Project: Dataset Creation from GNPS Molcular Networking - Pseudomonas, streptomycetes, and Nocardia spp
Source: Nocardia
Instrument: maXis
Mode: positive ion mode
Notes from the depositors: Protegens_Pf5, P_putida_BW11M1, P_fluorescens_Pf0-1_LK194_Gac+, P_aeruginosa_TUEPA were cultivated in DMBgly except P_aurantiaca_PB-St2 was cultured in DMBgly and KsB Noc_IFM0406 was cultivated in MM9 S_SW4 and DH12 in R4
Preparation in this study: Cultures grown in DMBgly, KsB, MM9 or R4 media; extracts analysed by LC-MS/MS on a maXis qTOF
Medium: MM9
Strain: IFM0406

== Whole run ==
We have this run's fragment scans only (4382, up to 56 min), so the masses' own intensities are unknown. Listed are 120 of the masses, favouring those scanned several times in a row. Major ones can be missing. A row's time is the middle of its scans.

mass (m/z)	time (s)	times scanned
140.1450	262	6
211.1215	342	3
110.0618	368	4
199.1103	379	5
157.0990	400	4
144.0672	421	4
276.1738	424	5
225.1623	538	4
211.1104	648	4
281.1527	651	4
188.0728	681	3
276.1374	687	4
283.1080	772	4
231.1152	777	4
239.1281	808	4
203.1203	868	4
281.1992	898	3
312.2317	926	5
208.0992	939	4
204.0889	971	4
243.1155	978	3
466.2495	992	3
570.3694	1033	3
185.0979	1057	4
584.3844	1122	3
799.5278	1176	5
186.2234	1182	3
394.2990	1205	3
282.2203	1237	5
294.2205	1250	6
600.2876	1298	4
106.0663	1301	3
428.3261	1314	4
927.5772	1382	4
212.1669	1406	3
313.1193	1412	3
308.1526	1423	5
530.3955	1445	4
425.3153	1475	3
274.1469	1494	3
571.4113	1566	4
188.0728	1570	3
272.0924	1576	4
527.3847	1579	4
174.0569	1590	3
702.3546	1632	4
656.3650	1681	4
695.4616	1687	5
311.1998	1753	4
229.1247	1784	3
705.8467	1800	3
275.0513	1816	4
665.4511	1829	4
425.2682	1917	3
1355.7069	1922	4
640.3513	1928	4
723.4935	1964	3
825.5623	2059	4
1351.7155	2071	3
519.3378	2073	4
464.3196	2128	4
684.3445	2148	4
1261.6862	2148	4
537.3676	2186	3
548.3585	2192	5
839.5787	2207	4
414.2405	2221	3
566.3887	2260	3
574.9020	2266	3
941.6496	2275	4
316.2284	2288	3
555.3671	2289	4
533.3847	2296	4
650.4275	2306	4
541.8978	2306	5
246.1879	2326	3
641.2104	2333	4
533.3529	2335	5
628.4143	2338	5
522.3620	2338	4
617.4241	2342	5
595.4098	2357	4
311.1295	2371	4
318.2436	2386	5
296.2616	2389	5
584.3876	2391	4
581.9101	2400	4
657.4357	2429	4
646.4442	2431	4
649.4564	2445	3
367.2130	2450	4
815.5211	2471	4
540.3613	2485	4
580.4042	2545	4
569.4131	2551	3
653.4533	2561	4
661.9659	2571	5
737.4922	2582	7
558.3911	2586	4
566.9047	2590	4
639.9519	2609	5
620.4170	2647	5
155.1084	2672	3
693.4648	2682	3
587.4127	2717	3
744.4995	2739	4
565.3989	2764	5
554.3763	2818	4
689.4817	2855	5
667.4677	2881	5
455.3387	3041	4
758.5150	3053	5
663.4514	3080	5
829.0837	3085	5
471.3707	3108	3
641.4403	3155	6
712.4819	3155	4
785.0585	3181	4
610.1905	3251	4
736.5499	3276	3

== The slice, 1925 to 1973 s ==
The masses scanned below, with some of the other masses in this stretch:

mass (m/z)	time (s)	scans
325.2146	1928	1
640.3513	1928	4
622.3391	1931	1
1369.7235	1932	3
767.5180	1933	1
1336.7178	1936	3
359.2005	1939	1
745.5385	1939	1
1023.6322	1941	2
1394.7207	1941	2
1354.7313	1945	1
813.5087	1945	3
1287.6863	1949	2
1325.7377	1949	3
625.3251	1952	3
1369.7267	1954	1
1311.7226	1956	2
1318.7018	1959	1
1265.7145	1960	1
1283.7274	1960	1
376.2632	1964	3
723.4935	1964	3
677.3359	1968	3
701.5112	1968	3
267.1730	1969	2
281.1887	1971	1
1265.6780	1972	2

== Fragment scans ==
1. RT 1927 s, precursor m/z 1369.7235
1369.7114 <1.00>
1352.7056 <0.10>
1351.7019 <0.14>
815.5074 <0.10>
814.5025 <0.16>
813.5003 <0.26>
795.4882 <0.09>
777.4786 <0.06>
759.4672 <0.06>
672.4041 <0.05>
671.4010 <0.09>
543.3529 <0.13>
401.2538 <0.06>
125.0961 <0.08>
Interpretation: Mass differences fit H2O to 1351.7019. No confident formula. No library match.

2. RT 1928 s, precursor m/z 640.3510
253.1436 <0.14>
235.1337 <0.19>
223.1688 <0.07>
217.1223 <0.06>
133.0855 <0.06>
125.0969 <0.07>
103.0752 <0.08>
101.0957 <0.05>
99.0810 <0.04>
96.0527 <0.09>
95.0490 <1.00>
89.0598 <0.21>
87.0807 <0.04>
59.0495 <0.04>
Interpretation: Low-mass fragments fit 125.0969 C8H13O+, 89.0598 C4H9O2+. Commonly read as 89.0598 (polyethylene glycol unit), though other structures fit. No confident formula. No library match.

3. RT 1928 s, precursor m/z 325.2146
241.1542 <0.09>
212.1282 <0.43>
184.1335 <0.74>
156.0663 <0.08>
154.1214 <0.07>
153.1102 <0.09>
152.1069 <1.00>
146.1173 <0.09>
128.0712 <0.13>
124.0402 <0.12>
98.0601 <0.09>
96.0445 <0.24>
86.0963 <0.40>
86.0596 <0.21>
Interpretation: Ion formula probably C17H29N2O4+.

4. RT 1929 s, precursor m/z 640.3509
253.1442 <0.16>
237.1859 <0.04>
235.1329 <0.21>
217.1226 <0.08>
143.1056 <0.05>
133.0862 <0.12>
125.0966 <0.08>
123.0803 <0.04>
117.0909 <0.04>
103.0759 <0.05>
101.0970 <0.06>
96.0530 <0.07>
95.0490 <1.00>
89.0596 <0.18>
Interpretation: Ion formula probably C29H55NO12P+. The call may need more than this one scan.

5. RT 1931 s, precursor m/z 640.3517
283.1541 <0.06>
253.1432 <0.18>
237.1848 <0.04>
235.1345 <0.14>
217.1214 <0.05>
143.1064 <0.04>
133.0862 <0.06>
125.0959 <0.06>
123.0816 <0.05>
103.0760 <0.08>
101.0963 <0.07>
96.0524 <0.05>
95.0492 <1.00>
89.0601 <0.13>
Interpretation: Ion formula probably C29H55NO12P+. The call may need more than this one scan.

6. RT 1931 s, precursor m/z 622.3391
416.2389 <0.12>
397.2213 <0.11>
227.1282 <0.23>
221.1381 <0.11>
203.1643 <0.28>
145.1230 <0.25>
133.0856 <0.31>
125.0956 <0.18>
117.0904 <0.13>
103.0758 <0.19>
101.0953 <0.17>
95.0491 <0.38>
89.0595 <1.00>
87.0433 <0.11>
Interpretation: Low-mass fragments fit 145.1230 C8H17O2+, 89.0595 C4H9O2+, 87.0433 C4H7O2+. Commonly read as 89.0595 (polyethylene glycol unit), though other structures fit. No confident formula. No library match.

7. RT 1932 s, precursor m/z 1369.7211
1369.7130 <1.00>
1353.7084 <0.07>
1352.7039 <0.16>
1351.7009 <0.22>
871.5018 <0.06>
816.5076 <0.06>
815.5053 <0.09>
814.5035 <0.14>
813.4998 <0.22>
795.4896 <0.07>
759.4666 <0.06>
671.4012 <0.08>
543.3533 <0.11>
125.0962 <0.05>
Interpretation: Mass differences fit H2O to 1351.7009. No confident formula. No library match.

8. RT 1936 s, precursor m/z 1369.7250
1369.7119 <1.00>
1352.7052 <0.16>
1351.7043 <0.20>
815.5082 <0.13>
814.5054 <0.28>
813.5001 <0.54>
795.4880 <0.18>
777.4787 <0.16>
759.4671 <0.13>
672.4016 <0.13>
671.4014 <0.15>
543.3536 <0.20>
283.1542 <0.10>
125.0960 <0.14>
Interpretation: Mass differences fit H2O to 1351.7043. No confident formula. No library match.

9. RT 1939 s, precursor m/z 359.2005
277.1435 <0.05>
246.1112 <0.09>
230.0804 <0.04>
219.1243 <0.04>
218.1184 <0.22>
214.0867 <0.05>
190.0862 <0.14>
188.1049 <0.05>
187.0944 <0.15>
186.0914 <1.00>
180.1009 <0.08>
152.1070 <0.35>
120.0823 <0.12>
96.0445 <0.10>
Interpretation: Ion C20H27N2O4+, likely [M+H]+ of C20H26N2O4; structure open.

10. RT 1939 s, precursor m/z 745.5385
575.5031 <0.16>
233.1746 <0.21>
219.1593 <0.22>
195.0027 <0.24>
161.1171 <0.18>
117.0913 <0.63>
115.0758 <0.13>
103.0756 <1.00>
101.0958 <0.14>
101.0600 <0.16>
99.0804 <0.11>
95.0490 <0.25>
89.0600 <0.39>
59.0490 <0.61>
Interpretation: Low-mass fragments fit 89.0600 C4H9O2+, 59.0490 C3H7O+. Commonly read as 89.0600 (polyethylene glycol unit), though other structures fit. No confident formula. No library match.

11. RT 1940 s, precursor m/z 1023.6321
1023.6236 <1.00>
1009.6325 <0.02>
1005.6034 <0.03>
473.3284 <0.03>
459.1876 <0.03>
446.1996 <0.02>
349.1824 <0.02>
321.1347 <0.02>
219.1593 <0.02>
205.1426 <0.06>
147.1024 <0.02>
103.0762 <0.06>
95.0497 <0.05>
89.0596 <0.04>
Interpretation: Low-mass fragments fit 147.1024 C7H15O3+, 103.0762 C5H11O2+, 95.0497 C6H7O+, 89.0596 C4H9O2+. Commonly read as 89.0596 (polyethylene glycol unit), though other structures fit. No confident formula. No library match.

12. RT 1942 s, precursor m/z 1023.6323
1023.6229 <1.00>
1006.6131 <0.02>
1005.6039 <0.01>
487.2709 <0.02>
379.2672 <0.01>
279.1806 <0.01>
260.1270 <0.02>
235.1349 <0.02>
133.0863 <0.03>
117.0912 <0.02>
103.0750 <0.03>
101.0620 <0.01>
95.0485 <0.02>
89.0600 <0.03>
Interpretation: Low-mass fragments fit 89.0600 C4H9O2+. Commonly read as 89.0600 (polyethylene glycol unit), though other structures fit. No confident formula. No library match.

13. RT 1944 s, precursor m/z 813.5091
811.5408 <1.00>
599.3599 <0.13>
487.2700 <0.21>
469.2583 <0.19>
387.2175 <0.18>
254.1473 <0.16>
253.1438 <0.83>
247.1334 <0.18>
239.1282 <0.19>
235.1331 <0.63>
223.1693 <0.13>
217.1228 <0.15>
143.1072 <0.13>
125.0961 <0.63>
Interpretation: Ion C43H73O14+, likely [M+H]+ of C43H72O14; structure open.

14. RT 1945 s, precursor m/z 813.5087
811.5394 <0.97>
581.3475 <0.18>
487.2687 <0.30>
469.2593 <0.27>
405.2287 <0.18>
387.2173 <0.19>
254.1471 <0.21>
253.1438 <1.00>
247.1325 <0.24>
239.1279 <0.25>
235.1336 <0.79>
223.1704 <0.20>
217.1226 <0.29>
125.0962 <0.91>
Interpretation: Ion C43H73O14+, likely [M+H]+ of C43H72O14; structure open.

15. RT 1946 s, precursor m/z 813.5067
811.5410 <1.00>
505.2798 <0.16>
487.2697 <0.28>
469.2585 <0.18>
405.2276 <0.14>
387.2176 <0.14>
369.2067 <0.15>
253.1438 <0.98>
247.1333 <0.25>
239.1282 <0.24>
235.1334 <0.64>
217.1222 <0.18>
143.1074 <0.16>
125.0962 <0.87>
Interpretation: Assigned product ions: 253.1438 C14H21O4+, 247.1333 C15H19O3+, 239.1282 C13H19O4+, 235.1334 C14H19O3+, 217.1222 C14H17O2+, 125.0962 C8H13O+. Ion C43H73O14+, likely [M+H]+ of C43H72O14; structure open.

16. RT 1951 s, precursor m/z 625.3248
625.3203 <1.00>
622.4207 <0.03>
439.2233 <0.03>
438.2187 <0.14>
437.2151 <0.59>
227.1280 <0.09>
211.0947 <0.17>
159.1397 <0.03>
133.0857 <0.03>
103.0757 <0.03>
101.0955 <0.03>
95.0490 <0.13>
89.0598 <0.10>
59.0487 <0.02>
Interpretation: Ion formula probably C30H50NaO12+.
Chance of each structure for C30H50O12 [M+Na]+:
  CC(CC(=O)O)OC1OC(COC(=O)C(C)(C)C)C(OC(=O)C(C)(C)C)C(OC(=O)C(C)(C)C)C1OC(=O)C(C)(C)C (0.38)
  not listed (0.62)

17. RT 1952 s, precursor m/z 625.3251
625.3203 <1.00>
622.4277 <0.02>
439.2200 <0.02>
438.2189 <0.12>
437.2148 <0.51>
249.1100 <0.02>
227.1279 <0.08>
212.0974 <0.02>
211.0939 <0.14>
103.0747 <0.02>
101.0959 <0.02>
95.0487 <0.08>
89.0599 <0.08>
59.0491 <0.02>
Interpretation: Fragment formulas: 211.0939 C9H16NaO4+, 95.0487 C6H7O+. Ion formula probably C30H50NaO12+.

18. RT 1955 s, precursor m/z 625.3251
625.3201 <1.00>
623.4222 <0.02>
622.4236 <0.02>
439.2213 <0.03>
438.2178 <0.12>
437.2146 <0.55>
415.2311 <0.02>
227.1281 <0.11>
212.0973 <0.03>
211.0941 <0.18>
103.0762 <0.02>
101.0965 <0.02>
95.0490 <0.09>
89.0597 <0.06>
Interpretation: Assigned product ions: 227.1281 C12H19O4+, 211.0941 C9H16NaO4+. Ion formula probably C30H50NaO12+.

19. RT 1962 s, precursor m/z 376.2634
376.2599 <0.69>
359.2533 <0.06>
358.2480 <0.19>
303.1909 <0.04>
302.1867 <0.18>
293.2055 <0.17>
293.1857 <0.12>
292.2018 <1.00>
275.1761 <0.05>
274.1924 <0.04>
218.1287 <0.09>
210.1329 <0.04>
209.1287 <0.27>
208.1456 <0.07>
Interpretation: Mass differences fit H2O to 358.2480. Fragment formulas: 358.2480 C21H32N3O2+, 302.1867 C17H24N3O2+, 293.1857 C16H25N2O3+, 292.2018 C16H26N3O2+, 218.1287 C12H16N3O+, 209.1287 C11H17N2O2+. [M+H]+ of C21H33N3O3; best candidate, uncertain: CC(C)(C)C(=O)Nc1cc(NC(=O)C(C)(C)C)cc(NC(=O)C(C)(C)C)c1. Likely class: Benzene and substituted derivatives.
Chance of each structure for C21H33N3O3 [M+H]+:
  CC(C)(C)C(=O)Nc1cc(NC(=O)C(C)(C)C)cc(NC(=O)C(C)(C)C)c1 (0.66)
  CC(C)CC(=O)Nc1cc(NC(=O)C(C)(C)C)cc(NC(=O)C(C)(C)C)c1 (0.04)
  not listed (0.30)

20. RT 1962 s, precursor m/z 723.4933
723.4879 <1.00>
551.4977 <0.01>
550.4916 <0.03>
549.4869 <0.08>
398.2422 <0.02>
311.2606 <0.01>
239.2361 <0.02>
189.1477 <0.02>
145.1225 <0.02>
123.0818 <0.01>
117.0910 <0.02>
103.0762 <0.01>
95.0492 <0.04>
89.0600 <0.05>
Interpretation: Ion formula probably C35H72NaO13+. Another ion of the same compound would help confirm this.

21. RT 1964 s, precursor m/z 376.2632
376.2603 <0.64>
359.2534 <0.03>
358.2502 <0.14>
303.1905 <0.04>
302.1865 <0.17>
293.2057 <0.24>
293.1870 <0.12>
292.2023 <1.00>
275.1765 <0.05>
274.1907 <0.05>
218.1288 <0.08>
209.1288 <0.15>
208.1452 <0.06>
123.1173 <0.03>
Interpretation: Mass differences fit H2O to 358.2502. [M+H]+ of C21H33N3O3; best candidate, uncertain: CC(C)(C)C(=O)Nc1cc(NC(=O)C(C)(C)C)cc(NC(=O)C(C)(C)C)c1. Likely class: Benzene and substituted derivatives.
Chance of each structure for C21H33N3O3 [M+H]+:
  CC(C)(C)C(=O)Nc1cc(NC(=O)C(C)(C)C)cc(NC(=O)C(C)(C)C)c1 (0.66)
  CC(C)CC(=O)Nc1cc(NC(=O)C(C)(C)C)cc(NC(=O)C(C)(C)C)c1 (0.04)
  not listed (0.30)

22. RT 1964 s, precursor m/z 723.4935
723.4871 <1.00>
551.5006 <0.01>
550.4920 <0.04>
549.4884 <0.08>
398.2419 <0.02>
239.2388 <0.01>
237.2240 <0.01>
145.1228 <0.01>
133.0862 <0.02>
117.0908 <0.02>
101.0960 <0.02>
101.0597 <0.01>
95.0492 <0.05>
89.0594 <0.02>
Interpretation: Ion formula probably C35H72NaO13+. Another ion of the same compound would help confirm this.

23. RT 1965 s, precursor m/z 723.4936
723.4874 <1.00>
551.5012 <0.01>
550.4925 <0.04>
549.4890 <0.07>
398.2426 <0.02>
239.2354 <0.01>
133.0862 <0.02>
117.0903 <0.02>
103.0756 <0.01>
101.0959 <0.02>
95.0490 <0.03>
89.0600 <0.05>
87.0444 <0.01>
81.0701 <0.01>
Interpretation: Ion formula probably C35H72NaO13+. Another ion of the same compound would help confirm this.

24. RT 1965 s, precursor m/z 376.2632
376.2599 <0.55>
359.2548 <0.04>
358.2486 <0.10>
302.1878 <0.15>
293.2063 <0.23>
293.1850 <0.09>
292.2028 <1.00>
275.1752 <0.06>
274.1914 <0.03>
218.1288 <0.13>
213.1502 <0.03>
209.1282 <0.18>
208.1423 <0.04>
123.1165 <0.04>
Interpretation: Mass differences fit H2O to 358.2486. Peaks explained: 358.2486 C21H32N3O2+, 293.1850 C16H25N2O3+, 292.2028 C16H26N3O2+, 275.1752 C16H23N2O2+, 218.1288 C12H16N3O+, 209.1282 C11H17N2O2+. [M+H]+ of C21H33N3O3; best candidate, uncertain: CC(C)(C)C(=O)Nc1cc(NC(=O)C(C)(C)C)cc(NC(=O)C(C)(C)C)c1. Likely class: Benzene and substituted derivatives.
Chance of each structure for C21H33N3O3 [M+H]+:
  CC(C)(C)C(=O)Nc1cc(NC(=O)C(C)(C)C)cc(NC(=O)C(C)(C)C)c1 (0.64)
  CC(C)CC(=O)Nc1cc(NC(=O)C(C)(C)C)cc(NC(=O)C(C)(C)C)c1 (0.04)
  not listed (0.32)

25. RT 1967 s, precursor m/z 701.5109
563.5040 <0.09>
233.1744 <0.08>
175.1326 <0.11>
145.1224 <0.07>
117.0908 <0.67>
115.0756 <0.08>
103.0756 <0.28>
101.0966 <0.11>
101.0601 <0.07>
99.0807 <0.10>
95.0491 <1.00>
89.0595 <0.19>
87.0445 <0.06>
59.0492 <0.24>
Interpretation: Assigned ions: 117.0908 C6H13O2+, 95.0491 C6H7O+. Ion C35H73O13+, likely [M+H]+ of C35H72O13; structure open.

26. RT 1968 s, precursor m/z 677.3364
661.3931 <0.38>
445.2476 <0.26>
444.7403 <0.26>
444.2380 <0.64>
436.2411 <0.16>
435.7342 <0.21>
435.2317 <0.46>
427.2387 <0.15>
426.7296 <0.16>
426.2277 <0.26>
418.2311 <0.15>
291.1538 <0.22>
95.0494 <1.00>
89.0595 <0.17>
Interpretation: Low-mass fragments fit 89.0595 C4H9O2+. Commonly read as 89.0595 (polyethylene glycol unit), though other structures fit. No confident formula. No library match.

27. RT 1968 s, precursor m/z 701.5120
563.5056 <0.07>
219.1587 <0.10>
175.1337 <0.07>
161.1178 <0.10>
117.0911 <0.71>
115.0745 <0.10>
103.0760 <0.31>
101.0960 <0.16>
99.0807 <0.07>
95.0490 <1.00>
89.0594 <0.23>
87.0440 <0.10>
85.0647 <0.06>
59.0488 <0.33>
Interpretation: Ion C35H73O13+, likely [M+H]+ of C35H72O13; structure open.

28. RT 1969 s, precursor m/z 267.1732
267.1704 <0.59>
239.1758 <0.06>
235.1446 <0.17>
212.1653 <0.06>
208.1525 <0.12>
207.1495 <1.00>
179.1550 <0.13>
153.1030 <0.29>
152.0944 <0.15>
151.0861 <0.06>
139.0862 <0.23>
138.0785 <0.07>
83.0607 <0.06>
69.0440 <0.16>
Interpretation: Mass differences fit CH4O to 235.1446, C2H4O2 to 207.1495. Peaks explained: 207.1495 C12H19N2O+, 153.1030 C8H13N2O+. Ion formula probably C14H23N2O3+.

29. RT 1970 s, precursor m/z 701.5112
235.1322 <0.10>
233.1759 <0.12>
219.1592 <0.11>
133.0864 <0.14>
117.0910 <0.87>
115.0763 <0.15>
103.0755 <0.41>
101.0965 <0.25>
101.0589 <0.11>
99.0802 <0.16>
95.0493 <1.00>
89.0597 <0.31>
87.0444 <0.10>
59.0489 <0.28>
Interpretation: Assigned product ions: 117.0910 C6H13O2+, 103.0755 C5H11O2+, 95.0493 C6H7O+. Ion C35H73O13+, likely [M+H]+ of C35H72O13; structure open.

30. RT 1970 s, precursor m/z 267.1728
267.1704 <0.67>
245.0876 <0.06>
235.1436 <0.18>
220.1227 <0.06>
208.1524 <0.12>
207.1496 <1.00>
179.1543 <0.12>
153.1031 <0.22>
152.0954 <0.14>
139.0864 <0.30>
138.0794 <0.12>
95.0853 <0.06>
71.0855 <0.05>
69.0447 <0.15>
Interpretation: Mass differences fit CH4O to 235.1436, C2H4O2 to 207.1496. Fragment formulas: 235.1436 C13H19N2O2+, 207.1496 C12H19N2O+, 153.1031 C8H13N2O+, 139.0864 C7H11N2O+. Ion formula probably C14H23N2O3+.

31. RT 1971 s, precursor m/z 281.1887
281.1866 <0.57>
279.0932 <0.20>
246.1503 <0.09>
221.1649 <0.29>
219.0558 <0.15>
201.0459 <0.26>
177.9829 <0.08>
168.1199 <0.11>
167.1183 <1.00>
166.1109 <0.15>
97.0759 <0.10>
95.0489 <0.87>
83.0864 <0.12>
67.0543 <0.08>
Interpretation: Mass differences fit C2H4O2 to 221.1649. Ion C15H25N2O3+, likely [M+H]+ of C15H24N2O3; structure open.

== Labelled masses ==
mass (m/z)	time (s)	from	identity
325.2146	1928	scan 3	tentatively C17H29N2O4+
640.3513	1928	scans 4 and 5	tentatively C29H55NO12P+
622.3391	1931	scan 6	no label
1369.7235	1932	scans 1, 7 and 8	no label
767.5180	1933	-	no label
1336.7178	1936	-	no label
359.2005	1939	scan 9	probably C20H26N2O4 [M+H]+
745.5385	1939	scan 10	no label
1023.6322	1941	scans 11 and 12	no label
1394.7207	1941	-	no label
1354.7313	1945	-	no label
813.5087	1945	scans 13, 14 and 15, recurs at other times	probably C43H72O14 [M+H]+ (perhaps background, or a peak's tail)
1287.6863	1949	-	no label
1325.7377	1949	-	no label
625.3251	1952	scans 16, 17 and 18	tentatively C30H50NaO12+
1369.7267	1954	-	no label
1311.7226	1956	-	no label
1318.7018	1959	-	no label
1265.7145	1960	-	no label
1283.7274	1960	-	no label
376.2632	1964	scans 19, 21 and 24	tentatively CC(C)(C)C(=O)Nc1cc(NC(=O)C(C)(C)C)cc(NC(=O)C(C)(C)C)c1, C21H33N3O3 [M+H]+, usually a lab contaminant
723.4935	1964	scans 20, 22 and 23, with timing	probably [M+Na]+ of the molecule that gives 701.5112 (C35H72O13)
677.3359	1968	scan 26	no label
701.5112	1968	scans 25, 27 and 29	probably C35H72O13 [M+H]+
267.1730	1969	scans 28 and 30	tentatively C14H23N2O3+
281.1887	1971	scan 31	probably C15H24N2O3 [M+H]+
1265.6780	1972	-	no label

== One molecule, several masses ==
- At 1968 s, 2 masses probably come from one molecule, C35H72O13: 701.5112 [M+H]+ and 723.4935 [M+Na]+.